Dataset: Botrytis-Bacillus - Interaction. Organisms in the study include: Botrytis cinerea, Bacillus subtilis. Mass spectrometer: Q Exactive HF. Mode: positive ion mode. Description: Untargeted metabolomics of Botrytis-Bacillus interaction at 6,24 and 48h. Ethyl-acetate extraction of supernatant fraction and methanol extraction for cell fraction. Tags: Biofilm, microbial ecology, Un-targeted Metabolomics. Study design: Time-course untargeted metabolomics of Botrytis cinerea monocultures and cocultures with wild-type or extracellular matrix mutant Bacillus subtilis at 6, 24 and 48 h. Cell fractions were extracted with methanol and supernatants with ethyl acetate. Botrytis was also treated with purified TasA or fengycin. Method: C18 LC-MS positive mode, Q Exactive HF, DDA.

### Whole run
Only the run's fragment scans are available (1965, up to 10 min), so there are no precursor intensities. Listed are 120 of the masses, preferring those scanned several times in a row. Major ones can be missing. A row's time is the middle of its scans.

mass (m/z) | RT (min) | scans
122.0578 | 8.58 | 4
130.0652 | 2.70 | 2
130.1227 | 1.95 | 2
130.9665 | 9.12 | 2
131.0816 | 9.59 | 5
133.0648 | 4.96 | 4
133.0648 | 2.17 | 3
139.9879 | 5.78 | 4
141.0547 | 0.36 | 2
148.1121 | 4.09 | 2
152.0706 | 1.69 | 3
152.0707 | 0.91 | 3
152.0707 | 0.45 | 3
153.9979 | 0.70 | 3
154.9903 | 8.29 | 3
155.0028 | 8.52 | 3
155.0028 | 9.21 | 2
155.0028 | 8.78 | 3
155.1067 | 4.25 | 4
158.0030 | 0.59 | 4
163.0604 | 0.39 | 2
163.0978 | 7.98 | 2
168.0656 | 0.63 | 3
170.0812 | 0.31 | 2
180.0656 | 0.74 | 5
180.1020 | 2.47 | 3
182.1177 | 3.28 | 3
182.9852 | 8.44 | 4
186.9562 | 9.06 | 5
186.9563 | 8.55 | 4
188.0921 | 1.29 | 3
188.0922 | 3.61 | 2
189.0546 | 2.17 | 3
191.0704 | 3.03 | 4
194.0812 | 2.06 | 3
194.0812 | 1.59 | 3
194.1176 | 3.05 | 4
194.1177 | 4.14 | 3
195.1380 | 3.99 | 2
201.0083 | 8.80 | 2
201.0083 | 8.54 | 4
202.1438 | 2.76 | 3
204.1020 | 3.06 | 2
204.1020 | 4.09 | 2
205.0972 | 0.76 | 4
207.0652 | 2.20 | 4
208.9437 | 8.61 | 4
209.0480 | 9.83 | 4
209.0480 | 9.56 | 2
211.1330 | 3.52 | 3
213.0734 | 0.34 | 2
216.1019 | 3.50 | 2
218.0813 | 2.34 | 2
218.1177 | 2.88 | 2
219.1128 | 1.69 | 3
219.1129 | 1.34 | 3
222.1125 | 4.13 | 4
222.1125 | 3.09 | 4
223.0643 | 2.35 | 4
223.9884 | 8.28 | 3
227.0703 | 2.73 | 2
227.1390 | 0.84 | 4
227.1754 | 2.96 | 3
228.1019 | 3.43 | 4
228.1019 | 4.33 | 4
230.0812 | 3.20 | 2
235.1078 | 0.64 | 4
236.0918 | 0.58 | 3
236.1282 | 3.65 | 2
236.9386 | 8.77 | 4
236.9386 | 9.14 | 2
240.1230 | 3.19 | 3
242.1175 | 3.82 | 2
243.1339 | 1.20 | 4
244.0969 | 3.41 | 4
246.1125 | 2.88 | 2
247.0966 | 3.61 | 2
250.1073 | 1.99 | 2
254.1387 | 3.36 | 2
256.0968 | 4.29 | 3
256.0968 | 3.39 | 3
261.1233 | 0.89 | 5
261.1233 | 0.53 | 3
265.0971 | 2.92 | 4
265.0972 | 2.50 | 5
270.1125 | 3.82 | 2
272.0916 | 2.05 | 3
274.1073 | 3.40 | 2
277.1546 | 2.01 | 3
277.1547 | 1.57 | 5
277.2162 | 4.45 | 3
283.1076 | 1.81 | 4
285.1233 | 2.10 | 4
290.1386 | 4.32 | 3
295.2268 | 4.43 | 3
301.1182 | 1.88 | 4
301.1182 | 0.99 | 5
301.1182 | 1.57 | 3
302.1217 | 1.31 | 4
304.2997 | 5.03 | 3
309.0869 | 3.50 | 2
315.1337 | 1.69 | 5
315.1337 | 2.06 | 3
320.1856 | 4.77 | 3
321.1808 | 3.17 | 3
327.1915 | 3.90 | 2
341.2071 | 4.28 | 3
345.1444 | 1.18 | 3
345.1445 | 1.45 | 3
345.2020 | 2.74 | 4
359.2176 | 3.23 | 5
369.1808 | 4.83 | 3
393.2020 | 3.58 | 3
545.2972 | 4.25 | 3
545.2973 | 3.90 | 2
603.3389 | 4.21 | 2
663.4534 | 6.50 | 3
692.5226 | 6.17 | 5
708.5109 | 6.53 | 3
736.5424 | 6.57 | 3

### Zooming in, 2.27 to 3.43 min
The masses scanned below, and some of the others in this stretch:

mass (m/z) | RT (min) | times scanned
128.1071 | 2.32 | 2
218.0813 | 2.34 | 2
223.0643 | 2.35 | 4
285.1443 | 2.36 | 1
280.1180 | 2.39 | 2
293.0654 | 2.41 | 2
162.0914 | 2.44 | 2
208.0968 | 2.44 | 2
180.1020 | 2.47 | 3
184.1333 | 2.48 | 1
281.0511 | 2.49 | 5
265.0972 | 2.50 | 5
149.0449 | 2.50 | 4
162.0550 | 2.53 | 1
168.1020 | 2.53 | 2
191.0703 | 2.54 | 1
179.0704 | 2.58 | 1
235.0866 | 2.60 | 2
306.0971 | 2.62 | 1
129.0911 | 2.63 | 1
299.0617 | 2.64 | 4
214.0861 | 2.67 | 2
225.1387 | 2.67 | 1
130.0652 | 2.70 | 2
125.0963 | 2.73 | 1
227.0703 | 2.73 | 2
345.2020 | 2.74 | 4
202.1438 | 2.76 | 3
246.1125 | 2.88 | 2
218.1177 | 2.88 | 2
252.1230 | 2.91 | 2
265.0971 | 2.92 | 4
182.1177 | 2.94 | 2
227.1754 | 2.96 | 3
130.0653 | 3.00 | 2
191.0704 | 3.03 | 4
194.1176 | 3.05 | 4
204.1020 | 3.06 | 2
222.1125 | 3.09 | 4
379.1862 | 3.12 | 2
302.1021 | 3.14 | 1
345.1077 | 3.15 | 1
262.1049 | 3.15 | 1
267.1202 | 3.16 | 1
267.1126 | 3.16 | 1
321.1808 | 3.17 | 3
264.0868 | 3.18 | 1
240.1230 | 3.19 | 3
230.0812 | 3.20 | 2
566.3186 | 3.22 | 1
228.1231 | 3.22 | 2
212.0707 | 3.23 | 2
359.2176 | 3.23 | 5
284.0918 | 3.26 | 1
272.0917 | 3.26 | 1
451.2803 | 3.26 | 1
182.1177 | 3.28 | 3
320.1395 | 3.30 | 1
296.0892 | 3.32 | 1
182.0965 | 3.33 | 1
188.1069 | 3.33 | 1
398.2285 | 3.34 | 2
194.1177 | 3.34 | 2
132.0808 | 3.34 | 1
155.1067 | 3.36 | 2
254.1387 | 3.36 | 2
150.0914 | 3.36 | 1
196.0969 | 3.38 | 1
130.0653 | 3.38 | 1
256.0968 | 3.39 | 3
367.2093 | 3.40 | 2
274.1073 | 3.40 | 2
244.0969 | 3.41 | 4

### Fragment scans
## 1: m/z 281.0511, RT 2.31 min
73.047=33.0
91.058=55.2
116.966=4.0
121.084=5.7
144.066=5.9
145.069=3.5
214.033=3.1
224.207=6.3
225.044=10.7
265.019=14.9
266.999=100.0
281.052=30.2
Reads as siloxane background ion. (p = 0.95)

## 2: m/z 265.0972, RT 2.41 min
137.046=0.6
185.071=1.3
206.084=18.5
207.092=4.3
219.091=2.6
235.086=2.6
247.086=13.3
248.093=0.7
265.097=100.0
Likely Perlolyrine, OCc1ccc(-c2nccc3c2[nH]c2ccccc23)o1 (C16H12N2O2, [M+H]+). (p = 0.73).
Ranked candidates for C16H12N2O2 [M+H]+: Perlolyrine, OCc1ccc(-c2nccc3c2[nH]c2ccccc23)o1: 73% | none of these: 27%
Peak formulas, by exact mass: 185.071: C11H9N2O+ (loss of C5H4O) | 206.084: C14H10N2+• | 207.092: C14H11N2+ (loss of C2H2O2) | 219.091: C15H11N2+ (loss of CH2O2) | 235.086: C15H11N2O+ (loss of CH2O) | 247.086: C16H11N2O+ (loss of H2O) | 265.097: C16H13N2O2+ precursor

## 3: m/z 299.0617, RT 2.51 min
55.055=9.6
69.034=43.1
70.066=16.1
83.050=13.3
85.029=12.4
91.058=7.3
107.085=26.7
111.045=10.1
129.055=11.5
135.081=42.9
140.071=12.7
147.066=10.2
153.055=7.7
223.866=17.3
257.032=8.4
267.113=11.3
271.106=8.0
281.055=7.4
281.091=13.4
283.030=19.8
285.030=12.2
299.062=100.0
Fragments with one fitting formula: 85.029 C4H5O2+, 83.050 C5H7O+.

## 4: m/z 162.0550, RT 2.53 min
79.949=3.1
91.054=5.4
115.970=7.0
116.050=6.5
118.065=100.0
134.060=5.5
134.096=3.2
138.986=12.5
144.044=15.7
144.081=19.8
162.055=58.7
Tentatively Indole-3-carboxylic acid, O=C(O)c1c[nH]c2ccccc12 (C9H7NO2, [M+H]+). (p = 0.56). Likely class: Indoles and derivatives.
Ranked candidates for C9H7NO2 [M+H]+: Indole-3-carboxylic acid, O=C(O)c1c[nH]c2ccccc12: 56% | Indole-2-carboxylic acid, O=C(O)c1cc2ccccc2[nH]1: 3% | none of these: 41%
Peak formulas, by exact mass: 91.054: C7H7+ (loss of C2HNO2) | 116.050: C8H6N+ (loss of CH2O2) | 118.065: C8H8N+ (loss of CO2) | 134.060: C8H8NO+ (loss of CO) | 144.044: C9H6NO+ (loss of H2O) | 162.055: C9H8NO2+ precursor

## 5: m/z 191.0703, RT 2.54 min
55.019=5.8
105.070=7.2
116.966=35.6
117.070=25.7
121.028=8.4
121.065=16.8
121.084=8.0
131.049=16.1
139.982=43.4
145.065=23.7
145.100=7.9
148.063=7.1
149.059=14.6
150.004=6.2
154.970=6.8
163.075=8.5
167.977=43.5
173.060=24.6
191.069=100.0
Precursor loses H2O to 173.060, CH2O2 to 145.065, C2H4O2 to 131.049, C2H2O3 to 117.070. Fragments with one fitting formula: 145.065 C10H9O+, 121.028 C7H5O2+, 117.070 C9H9+, 105.070 C8H9+.

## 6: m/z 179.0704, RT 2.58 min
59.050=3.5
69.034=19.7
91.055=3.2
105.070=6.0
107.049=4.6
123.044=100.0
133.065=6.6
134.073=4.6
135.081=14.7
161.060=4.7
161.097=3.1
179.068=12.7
Ion C10H11O3+, likely [M+H]+ of C10H10O3; structure open. (p = 0.72).
Peak formulas, by exact mass: 69.034: C4H5O+ (loss of C6H6O2) | 105.070: C8H9+ (loss of C2H2O3) | 107.049: C7H7O+ (loss of C3H4O2) | 123.044: C7H7O2+ (loss of C3H4O) | 133.065: C9H9O+ (loss of CH2O2) | 135.081: C9H11O+ (loss of CO2) | 161.060: C10H9O2+ (loss of H2O)

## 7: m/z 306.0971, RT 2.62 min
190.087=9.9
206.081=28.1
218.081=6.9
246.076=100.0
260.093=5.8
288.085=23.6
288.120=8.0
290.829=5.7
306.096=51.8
Ion C15H16NO6+, likely [M+H]+ of C15H15NO6; structure open. (p = 0.76).
Peak formulas, by exact mass: 190.087: C11H12NO2+ (loss of C4H4O4) | 206.081: C11H12NO3+ (loss of C4H4O3) | 218.081: C12H12NO3+ (loss of C3H4O3) | 246.076: C13H12NO4+ (loss of C2H4O2) | 260.093: C14H14NO4+ (loss of CH2O2) | 306.096: C15H16NO6+ precursor

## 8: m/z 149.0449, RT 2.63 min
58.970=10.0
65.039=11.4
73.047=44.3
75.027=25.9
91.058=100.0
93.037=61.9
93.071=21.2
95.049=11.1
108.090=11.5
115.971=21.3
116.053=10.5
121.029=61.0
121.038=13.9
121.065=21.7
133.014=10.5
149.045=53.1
Fragments with one fitting formula: 95.049 C6H7O+.

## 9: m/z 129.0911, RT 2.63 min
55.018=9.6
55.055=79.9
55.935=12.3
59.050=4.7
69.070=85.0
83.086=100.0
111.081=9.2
Ion C7H13O2+, likely [M+H]+ of C7H12O2; structure open. (p = 0.94). Likely class: Lactones.
Ranked candidates for C7H12O2 [M+H]+: CCC1CCCC(=O)O1: 4% | 4-butan-2-yloxetan-2-one, CCC(C)C1CC(=O)O1: 4% | CC1CCC(=O)OC1C: 4% | none of these: 88%
Peak formulas, by exact mass: 55.018: C3H3O+ (loss of C4H10O) | 55.055: C4H7+ (loss of C3H6O2) | 59.050: C3H7O+ (loss of C4H6O) | 69.070: C5H9+ (loss of C2H4O2) | 83.086: C6H11+ (loss of CH2O2) | 111.081: C7H11O+ (loss of H2O)

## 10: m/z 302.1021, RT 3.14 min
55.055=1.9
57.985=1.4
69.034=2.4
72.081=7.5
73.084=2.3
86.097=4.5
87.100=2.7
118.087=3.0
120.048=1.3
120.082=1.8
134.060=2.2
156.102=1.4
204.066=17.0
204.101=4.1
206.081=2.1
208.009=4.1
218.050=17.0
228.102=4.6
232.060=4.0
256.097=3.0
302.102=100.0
Tentative composition C16H16NO5+. (p = 0.59).
Peak formulas, by exact mass: 55.055: C4H7+ | 69.034: C4H5O+ | 72.081: C4H10N+ | 120.082: C8H10N+ (loss of C8H6O5) | 134.060: C8H8NO+ (loss of C8H8O4) | 204.066: C11H10NO3+ (loss of C5H6O2) | 204.101: C12H14NO2+ (loss of C4H2O3) | 206.081: C11H12NO3+ (loss of C5H4O2) | 228.102: C14H14NO2+ (loss of C2H2O3) | 256.097: C15H14NO3+ (loss of CH2O2) | 302.102: C16H16NO5+ precursor

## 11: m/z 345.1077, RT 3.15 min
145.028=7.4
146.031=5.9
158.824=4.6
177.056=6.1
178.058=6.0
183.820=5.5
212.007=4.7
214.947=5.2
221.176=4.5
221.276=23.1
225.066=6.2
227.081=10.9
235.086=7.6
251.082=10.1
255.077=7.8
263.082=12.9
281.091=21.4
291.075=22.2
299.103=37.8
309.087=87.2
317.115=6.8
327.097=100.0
Ion C17H17N2O6+, likely [M+H]+ of C17H16N2O6; structure open. (p = 0.79).
Ranked candidates for C17H16N2O6 [M+H]+: O=C(O)c1cc2c([nH]c3ccccc32)c(C(=O)CC(O)C(O)CO)n1 (in silico): 11% | O=Cc1cc2c([nH]c3ccccc32)c(C(=O)C(O)C(O)C(O)CO)n1 (in silico): 3% | none of these: 86%
Peak formulas, by exact mass: 145.028: C9H5O2+ | 177.056: C10H9O3+ (loss of C7H8N2O3) | 225.066: C13H9N2O2+ (loss of C4H8O4) | 227.081: C13H11N2O2+ (loss of C4H6O4) | 235.086: C15H11N2O+ (loss of C2H6O5) | 251.082: C15H11N2O2+ (loss of C2H6O4) | 255.077: C14H11N2O3+ (loss of C3H6O3) | 263.082: C16H11N2O2+ | 291.075: C14H13NO6+• | 299.103: C16H15N2O4+ (loss of CH2O2) | 309.087: C17H13N2O4+ (loss of 2 H2O)

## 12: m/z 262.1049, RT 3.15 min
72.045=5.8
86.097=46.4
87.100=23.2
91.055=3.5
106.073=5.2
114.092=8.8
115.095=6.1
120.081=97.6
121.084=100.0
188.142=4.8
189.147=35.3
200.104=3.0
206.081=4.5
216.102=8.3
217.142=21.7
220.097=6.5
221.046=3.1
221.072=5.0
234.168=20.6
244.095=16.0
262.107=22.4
Ion C12H17NNaO4+, likely [M+Na]+ of C12H17NO4; structure open.

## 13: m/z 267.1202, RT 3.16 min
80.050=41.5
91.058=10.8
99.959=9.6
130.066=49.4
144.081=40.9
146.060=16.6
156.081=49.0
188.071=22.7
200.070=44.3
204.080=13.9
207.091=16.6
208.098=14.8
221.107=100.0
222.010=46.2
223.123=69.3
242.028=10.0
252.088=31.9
Reads as calcium adduct ion (CaC12H23N2S+). (p = 0.52)

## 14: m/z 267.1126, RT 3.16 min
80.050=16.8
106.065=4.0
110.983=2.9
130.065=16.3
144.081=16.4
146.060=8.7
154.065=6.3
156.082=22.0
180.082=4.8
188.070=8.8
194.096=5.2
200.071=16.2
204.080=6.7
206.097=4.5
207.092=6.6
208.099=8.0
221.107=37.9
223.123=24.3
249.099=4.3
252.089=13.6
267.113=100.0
Ion C16H15N2O2+, likely [M+H]+ of C16H14N2O2; structure open. (p = 0.88).
Ranked candidates for C16H14N2O2 [M+H]+: O=C(O)C1Cc2c([nH]c3ccccc23)C2C=CC=CN12 (in silico): 13% | none of these: 87%
Peak formulas, by exact mass: 80.050: C5H6N+ (loss of C11H9NO2) | 106.065: C7H8N+ (loss of C9H7NO2) | 130.065: C9H8N+ (loss of C7H7NO2) | 144.081: C10H10N+ (loss of C6H5NO2) | 146.060: C9H8NO+ (loss of C7H7NO) | 154.065: C11H8N+ (loss of C5H7NO2) | 156.082: C11H10N+ (loss of C5H5NO2) | 194.096: C14H12N+ (loss of C2H3NO2) | 200.071: C12H10NO2+ (loss of C4H5N) | 204.080: C15H10N+ (loss of CH5NO2) | 206.097: C15H12N+ (loss of CH3NO2) | 207.092: C14H11N2+ (loss of C2H4O2) | 208.099: C14H12N2+• | 221.107: C15H13N2+ (loss of CH2O2) | 223.123: C15H15N2+ (loss of CO2) | 252.089: C15H12N2O2+• | 267.113: C16H15N2O2+ precursor

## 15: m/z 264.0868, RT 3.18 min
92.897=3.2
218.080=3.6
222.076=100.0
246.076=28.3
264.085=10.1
Ion C13H14NO5+, likely [M+H]+ of C13H13NO5; structure open. (p = 0.77).
Ranked candidates for C13H13NO5 [M+H]+: CC(=O)C=C(C)Nc1cc(C(=O)O)cc(C(=O)O)c1: 7% | 4,6-dimethoxy-1-(2-oxopropyl)indole-2,3-dione, COc1cc(OC)c2c(c1)N(CC(C)=O)C(=O)C2=O: 4% | none of these: 89%
Peak formulas, by exact mass: 222.076: C11H12NO4+ (loss of C2H2O) | 246.076: C13H12NO4+ (loss of H2O) | 264.085: C13H14NO5+ precursor

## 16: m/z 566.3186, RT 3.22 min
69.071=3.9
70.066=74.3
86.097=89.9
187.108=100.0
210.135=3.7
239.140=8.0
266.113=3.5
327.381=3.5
Ion C27H44N5O8+, likely [M+H]+ of C27H43N5O8; structure open. This ion alone may not settle the call. (p = 0.76).
Peak formulas, by exact mass: 70.066: C4H8N+ | 86.097: C5H12N+ | 187.108: C8H15N2O3+ | 239.140: C12H19N2O3+

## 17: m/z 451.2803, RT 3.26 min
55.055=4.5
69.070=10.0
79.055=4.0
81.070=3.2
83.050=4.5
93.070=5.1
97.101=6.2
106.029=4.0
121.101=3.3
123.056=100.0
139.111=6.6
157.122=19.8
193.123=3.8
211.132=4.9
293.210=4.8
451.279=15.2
Ion C24H39N2O6+, likely [M]+ of C24H39N2O6; structure open. (p = 0.73).
Peak formulas, by exact mass: 55.055: C4H7+ | 69.070: C5H9+ | 79.055: C6H7+ | 83.050: C5H7O+ | 93.070: C7H9+ | 97.101: C7H13+ | 123.056: C6H7N2O+ | 157.122: C9H17O2+ | 451.279: C24H39N2O6+ precursor

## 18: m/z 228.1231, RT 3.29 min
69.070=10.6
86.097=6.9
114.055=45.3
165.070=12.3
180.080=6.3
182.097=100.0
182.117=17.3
Tentative composition C11H18NO4+.

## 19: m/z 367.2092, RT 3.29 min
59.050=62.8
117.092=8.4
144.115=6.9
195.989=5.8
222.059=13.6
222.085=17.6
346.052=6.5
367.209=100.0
Tentative composition C18H32NaO6+. This scan alone may not settle the call. (p = 0.87).
Peak formulas, by exact mass: 59.050: C3H7O+ | 117.092: C6H13O2+ | 367.209: C18H32NaO6+ precursor

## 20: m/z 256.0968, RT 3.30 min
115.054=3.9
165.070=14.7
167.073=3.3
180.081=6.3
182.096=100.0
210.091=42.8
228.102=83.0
Ion C15H14NO3+, likely [M+H]+ of C15H13NO3; structure open. (p = 0.80).
Ranked candidates for C15H13NO3 [M+H]+: O=Cc1ccc2n1C(Cc1ccccc1)C(=O)OC2: 31% | none of these: 69%
Peak formulas, by exact mass: 165.070: C13H9+ (loss of C2H5NO3) | 180.081: C13H10N+ (loss of C2H4O3) | 182.096: C13H12N+ (loss of C2H2O3) | 210.091: C14H12NO+ (loss of CH2O2) | 228.102: C14H14NO2+ (loss of CO)

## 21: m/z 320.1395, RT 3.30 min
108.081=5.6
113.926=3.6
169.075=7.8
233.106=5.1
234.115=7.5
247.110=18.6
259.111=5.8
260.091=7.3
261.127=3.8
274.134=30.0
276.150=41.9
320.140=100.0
Ion C19H18N3O2+, likely [M+H]+ of C19H17N3O2; structure open. (p = 0.70).
Peak formulas, by exact mass: 108.081: C7H10N+ | 234.115: C16H14N2+• | 247.110: C16H13N3+• | 259.111: C17H13N3+• | 274.134: C18H16N3+ (loss of CH2O2) | 276.150: C18H18N3+ (loss of CO2) | 320.140: C19H18N3O2+ precursor

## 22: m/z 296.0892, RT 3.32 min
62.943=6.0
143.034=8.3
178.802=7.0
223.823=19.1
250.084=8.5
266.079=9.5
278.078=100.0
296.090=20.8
Tentative composition C15H15NNaO4+. (p = 0.62).
Peak formulas, by exact mass: 143.034: C6H7O4+ (loss of C9H8NNa) | 250.084: C14H13NNaO2+ (loss of CH2O2) | 266.079: C14H13NNaO3+ (loss of CH2O) | 278.078: C15H13NNaO3+ (loss of H2O) | 296.090: C15H15NNaO4+ precursor

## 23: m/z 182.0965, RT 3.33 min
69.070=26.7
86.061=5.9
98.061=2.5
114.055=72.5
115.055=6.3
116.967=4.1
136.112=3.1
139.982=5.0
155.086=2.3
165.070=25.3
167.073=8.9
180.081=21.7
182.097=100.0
Ion C13H12N+, likely [M+H]+ of C13H11N; structure open.

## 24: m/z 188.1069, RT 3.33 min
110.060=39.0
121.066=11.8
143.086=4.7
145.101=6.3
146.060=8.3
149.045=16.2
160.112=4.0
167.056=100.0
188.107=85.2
The ion is C12H14NO+. This scan alone may not settle the call.

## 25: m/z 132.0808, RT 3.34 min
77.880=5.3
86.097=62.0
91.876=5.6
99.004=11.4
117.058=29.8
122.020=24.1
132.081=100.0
The ion is C9H10N+. Possibly formed in the source.

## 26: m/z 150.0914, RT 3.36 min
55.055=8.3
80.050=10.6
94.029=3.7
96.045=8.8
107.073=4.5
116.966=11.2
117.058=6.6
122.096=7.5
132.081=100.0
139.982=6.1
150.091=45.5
The ion is C9H12NO+. Possibly formed in the source. (p = 0.99).
Peak formulas, by exact mass: 55.055: C4H7+ (loss of C5H5NO) | 80.050: C5H6N+ (loss of C4H6O) | 96.045: C5H6NO+ (loss of C4H6) | 122.096: C8H12N+ (loss of CO) | 132.081: C9H10N+ (loss of H2O) | 150.091: C9H12NO+ precursor

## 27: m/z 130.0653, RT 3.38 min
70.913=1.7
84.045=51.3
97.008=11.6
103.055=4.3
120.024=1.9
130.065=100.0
Tentative composition C9H8N+.

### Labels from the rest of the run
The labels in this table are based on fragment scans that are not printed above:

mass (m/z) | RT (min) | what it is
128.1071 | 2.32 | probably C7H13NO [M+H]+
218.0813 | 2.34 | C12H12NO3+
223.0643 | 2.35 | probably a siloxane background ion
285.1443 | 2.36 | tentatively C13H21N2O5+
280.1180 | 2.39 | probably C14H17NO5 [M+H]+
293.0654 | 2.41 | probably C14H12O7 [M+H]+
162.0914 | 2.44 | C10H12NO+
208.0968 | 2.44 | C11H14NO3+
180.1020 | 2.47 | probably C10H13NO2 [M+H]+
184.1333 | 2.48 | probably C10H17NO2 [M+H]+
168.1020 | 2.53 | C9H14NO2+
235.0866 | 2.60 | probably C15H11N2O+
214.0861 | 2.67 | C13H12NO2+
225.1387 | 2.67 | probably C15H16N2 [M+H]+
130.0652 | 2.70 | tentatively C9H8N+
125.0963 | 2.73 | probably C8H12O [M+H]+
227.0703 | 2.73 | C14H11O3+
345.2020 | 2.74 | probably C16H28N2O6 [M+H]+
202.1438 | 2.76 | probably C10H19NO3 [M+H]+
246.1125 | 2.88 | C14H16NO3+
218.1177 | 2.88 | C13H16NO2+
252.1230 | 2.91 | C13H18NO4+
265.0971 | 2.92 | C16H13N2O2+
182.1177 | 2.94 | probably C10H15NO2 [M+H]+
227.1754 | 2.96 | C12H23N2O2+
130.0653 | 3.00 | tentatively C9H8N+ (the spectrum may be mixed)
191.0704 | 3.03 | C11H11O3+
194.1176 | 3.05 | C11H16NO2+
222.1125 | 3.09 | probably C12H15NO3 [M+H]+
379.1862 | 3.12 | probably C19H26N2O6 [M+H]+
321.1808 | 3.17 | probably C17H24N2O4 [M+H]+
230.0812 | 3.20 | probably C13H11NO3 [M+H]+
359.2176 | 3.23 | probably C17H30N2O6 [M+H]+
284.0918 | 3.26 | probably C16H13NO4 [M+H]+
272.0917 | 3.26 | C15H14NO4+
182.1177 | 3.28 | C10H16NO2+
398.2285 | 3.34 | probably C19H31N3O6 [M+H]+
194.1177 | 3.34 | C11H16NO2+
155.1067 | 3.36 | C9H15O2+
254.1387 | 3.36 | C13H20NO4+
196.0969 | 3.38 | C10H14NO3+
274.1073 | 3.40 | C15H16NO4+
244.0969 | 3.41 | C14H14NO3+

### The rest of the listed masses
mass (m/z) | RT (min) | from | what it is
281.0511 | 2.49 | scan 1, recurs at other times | probably a siloxane background ion (perhaps background, or a peak's tail)
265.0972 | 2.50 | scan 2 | likely Perlolyrine, C16H12N2O2 [M+H]+
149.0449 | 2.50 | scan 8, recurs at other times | unassigned (perhaps background, or a peak's tail)
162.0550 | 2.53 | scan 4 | tentatively Indole-3-carboxylic acid, C9H7NO2 [M+H]+
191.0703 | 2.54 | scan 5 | unassigned
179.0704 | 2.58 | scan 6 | probably C10H10O3 [M+H]+
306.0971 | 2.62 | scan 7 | probably C15H15NO6 [M+H]+
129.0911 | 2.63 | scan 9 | probably C7H12O2 [M+H]+
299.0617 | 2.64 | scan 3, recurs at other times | unassigned (perhaps background, or a peak's tail)
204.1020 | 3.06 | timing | probably [M+H-H2O]+ of the molecule that gives 222.1125 (C12H15NO3)
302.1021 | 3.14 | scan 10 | tentatively C16H16NO5+
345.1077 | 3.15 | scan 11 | probably C17H16N2O6 [M+H]+
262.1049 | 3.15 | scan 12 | probably C12H17NO4 [M+Na]+
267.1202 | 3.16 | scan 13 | probably a calcium adduct ion
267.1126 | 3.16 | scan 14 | probably C16H14N2O2 [M+H]+
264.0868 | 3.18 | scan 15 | probably C13H13NO5 [M+H]+
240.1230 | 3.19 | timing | probably [M+H]+ of the molecule that gives 262.1049 (C12H17NO4)
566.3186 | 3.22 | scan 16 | probably C27H43N5O8 [M+H]+
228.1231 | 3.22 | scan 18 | tentatively C11H18NO4+
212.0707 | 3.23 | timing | probably [M+H-H2O]+ of the molecule that gives 230.0812 (C13H11NO3)
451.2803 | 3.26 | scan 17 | probably C24H39N2O6 [M]+
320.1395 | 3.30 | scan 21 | probably C19H17N3O2 [M+H]+
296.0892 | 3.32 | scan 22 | tentatively C15H15NNaO4+
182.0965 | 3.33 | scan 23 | probably C13H11N [M+H]+
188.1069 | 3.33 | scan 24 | probably C12H14NO+
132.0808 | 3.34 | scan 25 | probably C9H10N+
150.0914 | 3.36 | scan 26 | C9H12NO+
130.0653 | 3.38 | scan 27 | tentatively C9H8N+
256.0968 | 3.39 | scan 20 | probably C15H13NO3 [M+H]+
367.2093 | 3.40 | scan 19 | tentatively C18H32NaO6+

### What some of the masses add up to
- At 3.09 min, 2 masses probably come from one molecule, C12H15NO3: 222.1125 [M+H]+ and 204.1020 [M+H-H2O]+.
- At 3.15 min, 2 masses probably come from one molecule, C12H17NO4: 262.1049 [M+Na]+ and 240.1230 [M+H]+.
- At 3.20 min, 2 masses probably come from one molecule, C13H11NO3: 230.0812 [M+H]+ and 212.0707 [M+H-H2O]+.